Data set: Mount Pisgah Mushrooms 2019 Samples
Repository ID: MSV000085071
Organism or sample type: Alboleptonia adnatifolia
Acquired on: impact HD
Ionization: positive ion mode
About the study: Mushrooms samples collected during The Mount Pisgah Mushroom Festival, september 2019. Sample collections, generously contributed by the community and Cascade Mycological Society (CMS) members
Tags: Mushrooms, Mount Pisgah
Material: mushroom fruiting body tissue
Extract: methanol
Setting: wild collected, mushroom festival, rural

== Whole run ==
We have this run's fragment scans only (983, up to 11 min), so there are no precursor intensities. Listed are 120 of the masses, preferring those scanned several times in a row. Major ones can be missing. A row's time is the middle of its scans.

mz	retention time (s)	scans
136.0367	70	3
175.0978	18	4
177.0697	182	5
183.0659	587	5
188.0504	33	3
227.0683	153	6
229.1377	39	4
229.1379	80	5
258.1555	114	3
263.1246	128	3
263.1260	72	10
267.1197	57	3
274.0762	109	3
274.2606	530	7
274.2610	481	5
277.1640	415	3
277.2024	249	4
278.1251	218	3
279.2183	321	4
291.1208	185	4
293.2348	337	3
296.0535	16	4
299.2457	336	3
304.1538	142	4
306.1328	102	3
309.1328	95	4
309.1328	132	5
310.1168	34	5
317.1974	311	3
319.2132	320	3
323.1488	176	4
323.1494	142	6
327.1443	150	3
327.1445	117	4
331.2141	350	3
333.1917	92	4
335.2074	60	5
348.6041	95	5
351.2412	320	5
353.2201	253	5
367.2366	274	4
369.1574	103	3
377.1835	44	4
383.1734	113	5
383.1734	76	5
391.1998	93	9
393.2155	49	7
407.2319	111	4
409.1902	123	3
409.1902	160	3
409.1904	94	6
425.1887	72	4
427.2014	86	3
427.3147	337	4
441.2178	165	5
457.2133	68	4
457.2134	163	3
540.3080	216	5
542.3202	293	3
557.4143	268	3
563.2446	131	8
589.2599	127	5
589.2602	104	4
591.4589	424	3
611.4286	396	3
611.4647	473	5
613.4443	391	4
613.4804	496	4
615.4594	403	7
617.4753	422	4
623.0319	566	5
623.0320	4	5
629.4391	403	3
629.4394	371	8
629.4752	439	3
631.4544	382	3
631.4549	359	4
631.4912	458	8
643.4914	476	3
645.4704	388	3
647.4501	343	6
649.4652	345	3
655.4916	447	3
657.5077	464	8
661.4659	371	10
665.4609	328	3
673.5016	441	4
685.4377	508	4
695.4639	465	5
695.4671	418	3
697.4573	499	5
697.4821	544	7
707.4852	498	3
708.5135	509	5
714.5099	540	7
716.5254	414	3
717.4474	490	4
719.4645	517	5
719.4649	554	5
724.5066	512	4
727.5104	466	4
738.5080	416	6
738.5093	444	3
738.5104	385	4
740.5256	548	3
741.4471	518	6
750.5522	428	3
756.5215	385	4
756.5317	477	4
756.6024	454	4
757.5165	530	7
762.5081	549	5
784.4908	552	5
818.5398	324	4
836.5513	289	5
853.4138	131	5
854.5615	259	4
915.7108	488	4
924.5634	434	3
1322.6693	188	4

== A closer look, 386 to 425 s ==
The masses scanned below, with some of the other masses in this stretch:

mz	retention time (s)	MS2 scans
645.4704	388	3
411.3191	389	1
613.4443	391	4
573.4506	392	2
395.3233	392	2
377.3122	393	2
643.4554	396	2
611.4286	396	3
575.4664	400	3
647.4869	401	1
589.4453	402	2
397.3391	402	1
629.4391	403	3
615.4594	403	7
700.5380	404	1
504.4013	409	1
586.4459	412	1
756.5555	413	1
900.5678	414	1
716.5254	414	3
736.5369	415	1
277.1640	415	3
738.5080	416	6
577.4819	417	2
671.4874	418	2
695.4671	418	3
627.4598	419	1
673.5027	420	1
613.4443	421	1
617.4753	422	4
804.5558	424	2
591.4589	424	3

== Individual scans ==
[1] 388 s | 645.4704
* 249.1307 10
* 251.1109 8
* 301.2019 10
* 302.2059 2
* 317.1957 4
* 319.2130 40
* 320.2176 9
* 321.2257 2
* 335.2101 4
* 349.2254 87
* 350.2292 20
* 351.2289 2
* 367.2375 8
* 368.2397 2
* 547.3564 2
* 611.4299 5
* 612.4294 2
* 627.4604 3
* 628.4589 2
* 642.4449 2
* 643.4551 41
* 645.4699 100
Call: Tentative composition C37H66NaO7+. A better scan would help confirm this.

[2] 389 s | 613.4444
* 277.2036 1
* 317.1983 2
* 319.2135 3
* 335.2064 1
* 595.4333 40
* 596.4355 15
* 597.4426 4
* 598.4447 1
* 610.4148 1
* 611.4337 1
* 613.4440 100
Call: C36H62NaO6+; most likely C36H62O6 as [M+Na]+. No structure assigned. Estimated probability 0.71.
Candidates for C36H62O6 [M+Na]+, with the chance of each:
- 18% CCCCCC1C=CC2C(C=CC(CCCCCCCC(=O)OO)C2CCCCCCCC(=O)OO)C1CCCCC
- 3% CCCCCCC1CCCC(C2CCC(C3CCC(C(O)CCCCCCCCCCCC4=CC(C)OC4=O)O3)O2)O1
- 3% CCCCCC1OC1CC=CCCCCCCC(C(=O)O)C(CCCCCCC=CCC1OC1CCCCC)C(=O)O
- 76% other
Assigned peaks:
- 613.4440: precursor
- 595.4333: C36H60NaO5+

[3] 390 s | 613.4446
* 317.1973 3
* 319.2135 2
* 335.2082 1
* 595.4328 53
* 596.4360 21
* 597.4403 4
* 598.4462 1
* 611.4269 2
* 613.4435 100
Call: C36H62NaO6+; most likely C36H62O6 as [M+Na]+. No structure assigned. Estimated probability 0.71.
Candidates for C36H62O6 [M+Na]+, with the chance of each:
- 18% CCCCCC1C=CC2C(C=CC(CCCCCCCC(=O)OO)C2CCCCCCCC(=O)OO)C1CCCCC
- 3% CCCCCCC1CCCC(C2CCC(C3CCC(C(O)CCCCCCCCCCCC4=CC(C)OC4=O)O3)O2)O1
- 3% CCCCCC1OC1CC=CCCCCCCC(C(=O)O)C(CCCCCCC=CCC1OC1CCCCC)C(=O)O
- 76% other
Assigned peaks:
- 613.4435: precursor
- 595.4328: C36H60NaO5+
- 317.1973: C16H29O6+

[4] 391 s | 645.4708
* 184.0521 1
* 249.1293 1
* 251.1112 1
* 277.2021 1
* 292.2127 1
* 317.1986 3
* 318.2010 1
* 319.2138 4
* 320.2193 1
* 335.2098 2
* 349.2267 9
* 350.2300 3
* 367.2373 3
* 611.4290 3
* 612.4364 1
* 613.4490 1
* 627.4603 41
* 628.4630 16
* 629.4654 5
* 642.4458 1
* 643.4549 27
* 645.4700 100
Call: C37H66NaO7+; most likely C37H66O7 as [M+Na]+. No structure assigned.

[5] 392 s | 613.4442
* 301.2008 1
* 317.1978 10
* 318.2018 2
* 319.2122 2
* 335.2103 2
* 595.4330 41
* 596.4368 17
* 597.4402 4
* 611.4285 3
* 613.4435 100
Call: Tentative composition C38H61O6+. A better scan would help confirm this. Estimated probability 0.75.
Assigned peaks:
- 613.4435: precursor
- 595.4330: C38H59O5+
- 319.2122: C16H31O6+

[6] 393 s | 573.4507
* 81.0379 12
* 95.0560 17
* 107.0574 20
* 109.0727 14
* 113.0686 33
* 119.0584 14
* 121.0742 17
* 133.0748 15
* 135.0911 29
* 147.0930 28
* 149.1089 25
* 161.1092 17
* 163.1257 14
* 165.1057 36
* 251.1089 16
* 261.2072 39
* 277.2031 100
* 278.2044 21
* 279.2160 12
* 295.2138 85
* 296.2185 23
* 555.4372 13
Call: Precursor loses H2O to 555.4372. Fragments with one fitting formula: 135.0911 C8H11N2+.

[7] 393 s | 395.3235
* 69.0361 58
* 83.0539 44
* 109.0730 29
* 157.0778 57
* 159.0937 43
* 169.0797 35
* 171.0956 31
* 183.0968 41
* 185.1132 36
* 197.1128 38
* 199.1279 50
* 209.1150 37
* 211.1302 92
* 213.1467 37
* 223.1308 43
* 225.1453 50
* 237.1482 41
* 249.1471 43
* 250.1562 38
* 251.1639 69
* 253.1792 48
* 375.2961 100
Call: Unassigned.

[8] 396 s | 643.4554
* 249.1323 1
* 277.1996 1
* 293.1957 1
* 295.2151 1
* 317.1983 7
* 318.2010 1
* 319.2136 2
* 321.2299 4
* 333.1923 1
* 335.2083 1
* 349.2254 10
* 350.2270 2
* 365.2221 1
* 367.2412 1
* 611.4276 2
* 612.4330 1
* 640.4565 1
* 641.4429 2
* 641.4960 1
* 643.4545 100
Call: Tentative composition C37H64NaO7+. A better scan would help confirm this.

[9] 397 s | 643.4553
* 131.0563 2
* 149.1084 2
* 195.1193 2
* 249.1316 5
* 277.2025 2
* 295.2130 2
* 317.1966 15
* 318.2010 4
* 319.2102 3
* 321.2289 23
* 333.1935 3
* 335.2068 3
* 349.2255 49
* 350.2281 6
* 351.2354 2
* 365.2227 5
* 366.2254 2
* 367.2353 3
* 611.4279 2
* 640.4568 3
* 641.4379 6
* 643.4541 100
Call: Tentative composition C37H64NaO7+. A better scan would help confirm this.

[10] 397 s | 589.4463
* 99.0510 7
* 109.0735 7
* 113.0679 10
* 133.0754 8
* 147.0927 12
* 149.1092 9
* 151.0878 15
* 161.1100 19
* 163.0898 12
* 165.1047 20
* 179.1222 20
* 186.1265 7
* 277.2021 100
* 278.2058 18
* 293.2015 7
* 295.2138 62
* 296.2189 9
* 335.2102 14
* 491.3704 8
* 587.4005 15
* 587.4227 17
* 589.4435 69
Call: Fragments with one fitting formula: 133.0754 C8H9N2+.

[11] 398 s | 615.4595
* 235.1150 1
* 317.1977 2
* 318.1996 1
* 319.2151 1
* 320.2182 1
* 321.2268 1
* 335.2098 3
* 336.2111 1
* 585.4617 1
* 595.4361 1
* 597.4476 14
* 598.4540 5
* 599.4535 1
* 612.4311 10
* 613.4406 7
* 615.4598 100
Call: Precursor loses H2O to 597.4476. Ranked ion formulas (unconfirmed): C33H63N2O8+ 0.64. Top candidate: [M+H]+ of C33H62N2O8. Under C33H63N2O8+: fragment formulas: 597.4476 C33H61N2O7+, 321.2268 C16H33O6+.

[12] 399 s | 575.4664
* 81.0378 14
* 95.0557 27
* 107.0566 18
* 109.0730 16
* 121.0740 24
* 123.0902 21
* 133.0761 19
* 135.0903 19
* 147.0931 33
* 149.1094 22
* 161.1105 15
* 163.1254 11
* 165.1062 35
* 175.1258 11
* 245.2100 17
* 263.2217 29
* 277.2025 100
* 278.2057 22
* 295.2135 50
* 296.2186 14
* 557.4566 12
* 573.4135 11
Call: Precursor loses H2O to 557.4566. Fragments with one fitting formula: 133.0761 C8H9N2+.

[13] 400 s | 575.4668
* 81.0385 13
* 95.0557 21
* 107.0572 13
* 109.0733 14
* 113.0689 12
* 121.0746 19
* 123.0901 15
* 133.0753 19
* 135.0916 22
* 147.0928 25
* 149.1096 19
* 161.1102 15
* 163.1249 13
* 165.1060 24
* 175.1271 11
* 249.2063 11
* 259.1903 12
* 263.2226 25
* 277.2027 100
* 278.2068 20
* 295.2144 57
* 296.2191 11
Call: Fragments with one fitting formula: 135.0916 C8H11N2+, 133.0753 C8H9N2+.

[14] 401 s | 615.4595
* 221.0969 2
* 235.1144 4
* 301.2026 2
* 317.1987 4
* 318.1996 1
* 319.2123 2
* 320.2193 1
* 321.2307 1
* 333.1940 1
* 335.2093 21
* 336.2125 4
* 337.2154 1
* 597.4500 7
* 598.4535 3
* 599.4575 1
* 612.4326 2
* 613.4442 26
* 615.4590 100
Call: Precursor loses H2O to 597.4500. Ranked ion formulas (unconfirmed): C33H63N2O8+ 0.89. Top candidate: [M+H]+ of C33H62N2O8. Under C33H63N2O8+: fragment formulas: 597.4500 C33H61N2O7+, 319.2123 C16H31O6+, 301.2026 C16H29O5+, 221.0969 C16H13O+.

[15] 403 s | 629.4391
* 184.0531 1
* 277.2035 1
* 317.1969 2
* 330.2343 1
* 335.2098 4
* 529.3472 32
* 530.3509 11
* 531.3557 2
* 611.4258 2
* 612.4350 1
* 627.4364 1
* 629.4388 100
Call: No annotation.

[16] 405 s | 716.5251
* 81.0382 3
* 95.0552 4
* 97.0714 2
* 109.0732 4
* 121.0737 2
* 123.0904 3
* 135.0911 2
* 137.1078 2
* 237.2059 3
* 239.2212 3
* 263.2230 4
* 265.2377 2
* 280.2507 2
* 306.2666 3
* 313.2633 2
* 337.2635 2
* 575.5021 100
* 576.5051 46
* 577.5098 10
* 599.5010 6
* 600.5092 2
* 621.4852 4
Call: PE 34:2, C39H74NO8P, [M+H]+; phosphatidylethanolamine by its class-specific fragments. Only the total of carbons and double bonds is known.
Assigned peaks:
- 621.4852: C34H70O7P+
- 575.5021: C37H67O4+
- 263.2230: C14H31O4+

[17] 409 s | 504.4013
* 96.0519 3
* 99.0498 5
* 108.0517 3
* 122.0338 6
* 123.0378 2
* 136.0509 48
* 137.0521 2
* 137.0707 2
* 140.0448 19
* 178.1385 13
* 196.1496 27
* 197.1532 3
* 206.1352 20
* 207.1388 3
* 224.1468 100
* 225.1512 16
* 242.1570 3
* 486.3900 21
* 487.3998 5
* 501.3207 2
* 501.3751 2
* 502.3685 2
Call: Precursor loses H2O to 486.3900. Fragments with one fitting formula: 140.0448 C5H6N3O2+.

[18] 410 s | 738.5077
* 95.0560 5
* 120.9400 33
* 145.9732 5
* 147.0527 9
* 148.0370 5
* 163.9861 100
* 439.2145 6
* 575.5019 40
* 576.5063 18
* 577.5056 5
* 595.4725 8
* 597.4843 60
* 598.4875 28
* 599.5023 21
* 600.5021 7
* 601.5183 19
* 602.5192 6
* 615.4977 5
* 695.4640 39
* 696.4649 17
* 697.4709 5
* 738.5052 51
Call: Comes out with scan 16, and the two masses fit one molecule, C39H74NO8P, as [M+H]+ there and [M+Na]+ here. Probably PE 34:2, C39H74NO8P, as [M+Na]+. Another ion of the same compound would help confirm this. Estimated probability 0.75.
Assigned peaks:
- 738.5052: precursor
- 695.4640: C37H69NaO8P+
- 615.4977: C37H68NaO5+
- 601.5183: C37H70NaO4+
- 599.5023: C37H68NaO4+
- 597.4843: C37H66NaO4+
- 148.0370: C6H7NNaO2+

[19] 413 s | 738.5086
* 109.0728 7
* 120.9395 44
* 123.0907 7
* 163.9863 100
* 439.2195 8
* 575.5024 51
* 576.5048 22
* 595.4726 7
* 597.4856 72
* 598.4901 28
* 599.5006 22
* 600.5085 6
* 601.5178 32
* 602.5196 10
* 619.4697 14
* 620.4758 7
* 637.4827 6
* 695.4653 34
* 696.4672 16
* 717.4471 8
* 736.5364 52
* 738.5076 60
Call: Comes out with scan 16, and together they fit one molecule, C39H74NO8P, as [M+H]+ there and [M+Na]+ here. A weak lead: PE 34:2, C39H74NO8P, [M+Na]+. Another ion of the same compound would help confirm this. Estimated probability 0.66.
Assigned peaks:
- 738.5076: precursor
- 695.4653: C37H69NaO8P+
- 601.5178: C37H70NaO4+
- 599.5006: C37H68NaO4+
- 439.2195: C21H37NaO6P+

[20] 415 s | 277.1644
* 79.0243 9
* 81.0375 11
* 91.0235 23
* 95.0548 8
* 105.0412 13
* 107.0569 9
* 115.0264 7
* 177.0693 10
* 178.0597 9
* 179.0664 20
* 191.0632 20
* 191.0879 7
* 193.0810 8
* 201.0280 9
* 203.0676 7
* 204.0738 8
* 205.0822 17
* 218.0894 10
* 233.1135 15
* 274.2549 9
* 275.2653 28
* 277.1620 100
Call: Precursor loses C3H9N to 218.0894.

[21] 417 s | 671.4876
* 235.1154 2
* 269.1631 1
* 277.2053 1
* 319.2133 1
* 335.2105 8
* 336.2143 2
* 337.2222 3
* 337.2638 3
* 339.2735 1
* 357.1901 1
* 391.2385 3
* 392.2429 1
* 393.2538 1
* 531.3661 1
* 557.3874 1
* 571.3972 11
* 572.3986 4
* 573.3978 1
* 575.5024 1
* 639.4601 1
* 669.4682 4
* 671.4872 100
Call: Precursor loses CH4O to 639.4601.

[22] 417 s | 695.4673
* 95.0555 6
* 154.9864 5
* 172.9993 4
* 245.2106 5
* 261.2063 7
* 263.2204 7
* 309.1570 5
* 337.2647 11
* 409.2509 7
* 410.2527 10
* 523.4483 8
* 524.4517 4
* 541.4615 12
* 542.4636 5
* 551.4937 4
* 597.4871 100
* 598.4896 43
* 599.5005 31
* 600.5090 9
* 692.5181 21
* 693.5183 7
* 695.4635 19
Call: Tentative composition C39H68O8P+. Estimated probability 0.60.
Assigned peaks:
- 695.4635: precursor
- 599.5005: C39H67O4+
- 597.4871: C39H65O4+
- 541.4615: C36H61O3+
- 409.2509: C23H38O4P+
- 263.2204: C14H31O4+
- 261.2063: C14H29O4+
- 245.2106: C14H29O3+
- 172.9993: C6H6O4P+

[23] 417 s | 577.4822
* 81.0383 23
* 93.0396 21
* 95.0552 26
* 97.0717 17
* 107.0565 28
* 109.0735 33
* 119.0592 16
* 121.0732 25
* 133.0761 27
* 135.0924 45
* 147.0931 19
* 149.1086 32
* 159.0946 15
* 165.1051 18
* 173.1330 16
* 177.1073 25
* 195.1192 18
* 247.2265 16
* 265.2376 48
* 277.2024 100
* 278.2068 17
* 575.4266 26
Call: Fragments with one fitting formula: 173.1330 C13H17+, 133.0761 C8H9N2+.

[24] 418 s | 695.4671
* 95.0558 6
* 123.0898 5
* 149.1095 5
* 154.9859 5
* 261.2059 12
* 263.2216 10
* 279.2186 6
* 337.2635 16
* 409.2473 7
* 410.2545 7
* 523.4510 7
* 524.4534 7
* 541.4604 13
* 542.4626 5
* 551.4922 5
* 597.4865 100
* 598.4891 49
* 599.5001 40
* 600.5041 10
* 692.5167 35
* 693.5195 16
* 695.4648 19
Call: Tentative composition C39H68O8P+. Estimated probability 0.60.
Assigned peaks:
- 695.4648: precursor
- 599.5001: C39H67O4+
- 597.4865: C39H65O4+
- 541.4604: C36H61O3+
- 263.2216: C14H31O4+
- 261.2059: C14H29O4+

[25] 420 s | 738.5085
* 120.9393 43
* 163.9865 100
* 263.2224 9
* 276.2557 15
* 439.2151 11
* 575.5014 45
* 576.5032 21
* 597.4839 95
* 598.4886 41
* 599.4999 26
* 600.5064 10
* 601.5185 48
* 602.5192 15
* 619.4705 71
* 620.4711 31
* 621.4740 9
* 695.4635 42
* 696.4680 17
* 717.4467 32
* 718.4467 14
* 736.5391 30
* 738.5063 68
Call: This mass peaks at the same time as that of scan 16, and the two masses fit one molecule, C39H74NO8P, as [M+H]+ there and [M+Na]+ here. A weak lead: PE 34:2, C39H74NO8P, [M+Na]+. Another ion of the same compound would help confirm this. Estimated probability 0.68.
Assigned peaks:
- 738.5063: precursor
- 695.4635: C37H69NaO8P+
- 601.5185: C37H70NaO4+
- 599.4999: C37H68NaO4+
- 597.4839: C37H66NaO4+
- 263.2224: C14H31O4+

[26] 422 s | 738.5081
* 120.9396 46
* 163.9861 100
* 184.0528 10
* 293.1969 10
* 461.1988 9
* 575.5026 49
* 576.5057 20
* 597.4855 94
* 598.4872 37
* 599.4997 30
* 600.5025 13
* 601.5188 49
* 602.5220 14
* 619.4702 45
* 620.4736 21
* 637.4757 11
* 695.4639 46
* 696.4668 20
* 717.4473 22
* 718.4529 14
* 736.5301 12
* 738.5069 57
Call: This mass peaks at the same time as that of scan 16, and together they fit one molecule, C39H74NO8P, as [M+H]+ there and [M+Na]+ here. Probably PE 34:2, C39H74NO8P, as [M+Na]+. Another ion of the same compound would help confirm this. Estimated probability 0.71.
Assigned peaks:
- 738.5069: precursor
- 695.4639: C37H69NaO8P+
- 601.5188: C37H70NaO4+
- 599.4997: C37H68NaO4+

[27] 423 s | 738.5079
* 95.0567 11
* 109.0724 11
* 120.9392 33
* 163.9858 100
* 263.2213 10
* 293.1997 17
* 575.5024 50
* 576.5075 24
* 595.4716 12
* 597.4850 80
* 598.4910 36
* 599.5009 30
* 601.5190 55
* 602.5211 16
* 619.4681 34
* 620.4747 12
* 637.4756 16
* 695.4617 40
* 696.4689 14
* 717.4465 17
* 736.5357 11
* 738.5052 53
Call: This mass peaks at the same time as that of scan 16, and together they fit one molecule, C39H74NO8P, as [M+H]+ there and [M+Na]+ here. The ion is then C39H74NNaO8P+.
Assigned peaks:
- 738.5052: precursor
- 695.4617: C37H69NaO8P+
- 620.4747: C35H68NNaO4P+
- 599.5009: C37H68NaO4+
- 597.4850: C37H66NaO4+
- 263.2213: C14H31O4+

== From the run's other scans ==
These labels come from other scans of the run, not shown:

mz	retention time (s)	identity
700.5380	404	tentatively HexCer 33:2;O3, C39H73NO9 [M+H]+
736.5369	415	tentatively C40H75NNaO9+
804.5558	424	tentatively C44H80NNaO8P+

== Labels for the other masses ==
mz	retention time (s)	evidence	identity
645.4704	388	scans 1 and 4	probably C37H66O7 [M+Na]+
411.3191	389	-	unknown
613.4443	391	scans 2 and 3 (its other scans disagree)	probably C36H62O6 [M+Na]+
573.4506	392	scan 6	unknown
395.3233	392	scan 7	unknown
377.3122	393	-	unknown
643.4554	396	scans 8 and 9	tentatively C37H64NaO7+
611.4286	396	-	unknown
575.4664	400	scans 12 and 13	unknown
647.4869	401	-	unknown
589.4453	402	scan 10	unknown
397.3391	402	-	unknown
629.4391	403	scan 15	unknown
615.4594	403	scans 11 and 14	unknown
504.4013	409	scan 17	unknown
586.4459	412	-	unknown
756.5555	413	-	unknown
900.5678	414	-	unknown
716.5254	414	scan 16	PE 34:2, C39H74NO8P [M+H]+
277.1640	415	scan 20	unknown
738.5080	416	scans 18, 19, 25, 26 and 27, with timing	probably [M+Na]+ of the molecule that gives 716.5254 (PE 34:2)
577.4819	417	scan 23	unknown
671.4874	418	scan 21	unknown
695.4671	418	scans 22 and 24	tentatively C39H68O8P+
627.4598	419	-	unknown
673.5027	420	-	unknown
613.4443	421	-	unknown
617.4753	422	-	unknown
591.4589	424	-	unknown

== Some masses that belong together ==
- At 414 s, 2 masses probably come from one molecule, PE 34:2 (C39H74NO8P): 716.5254 [M+H]+ and 738.5080 [M+Na]+.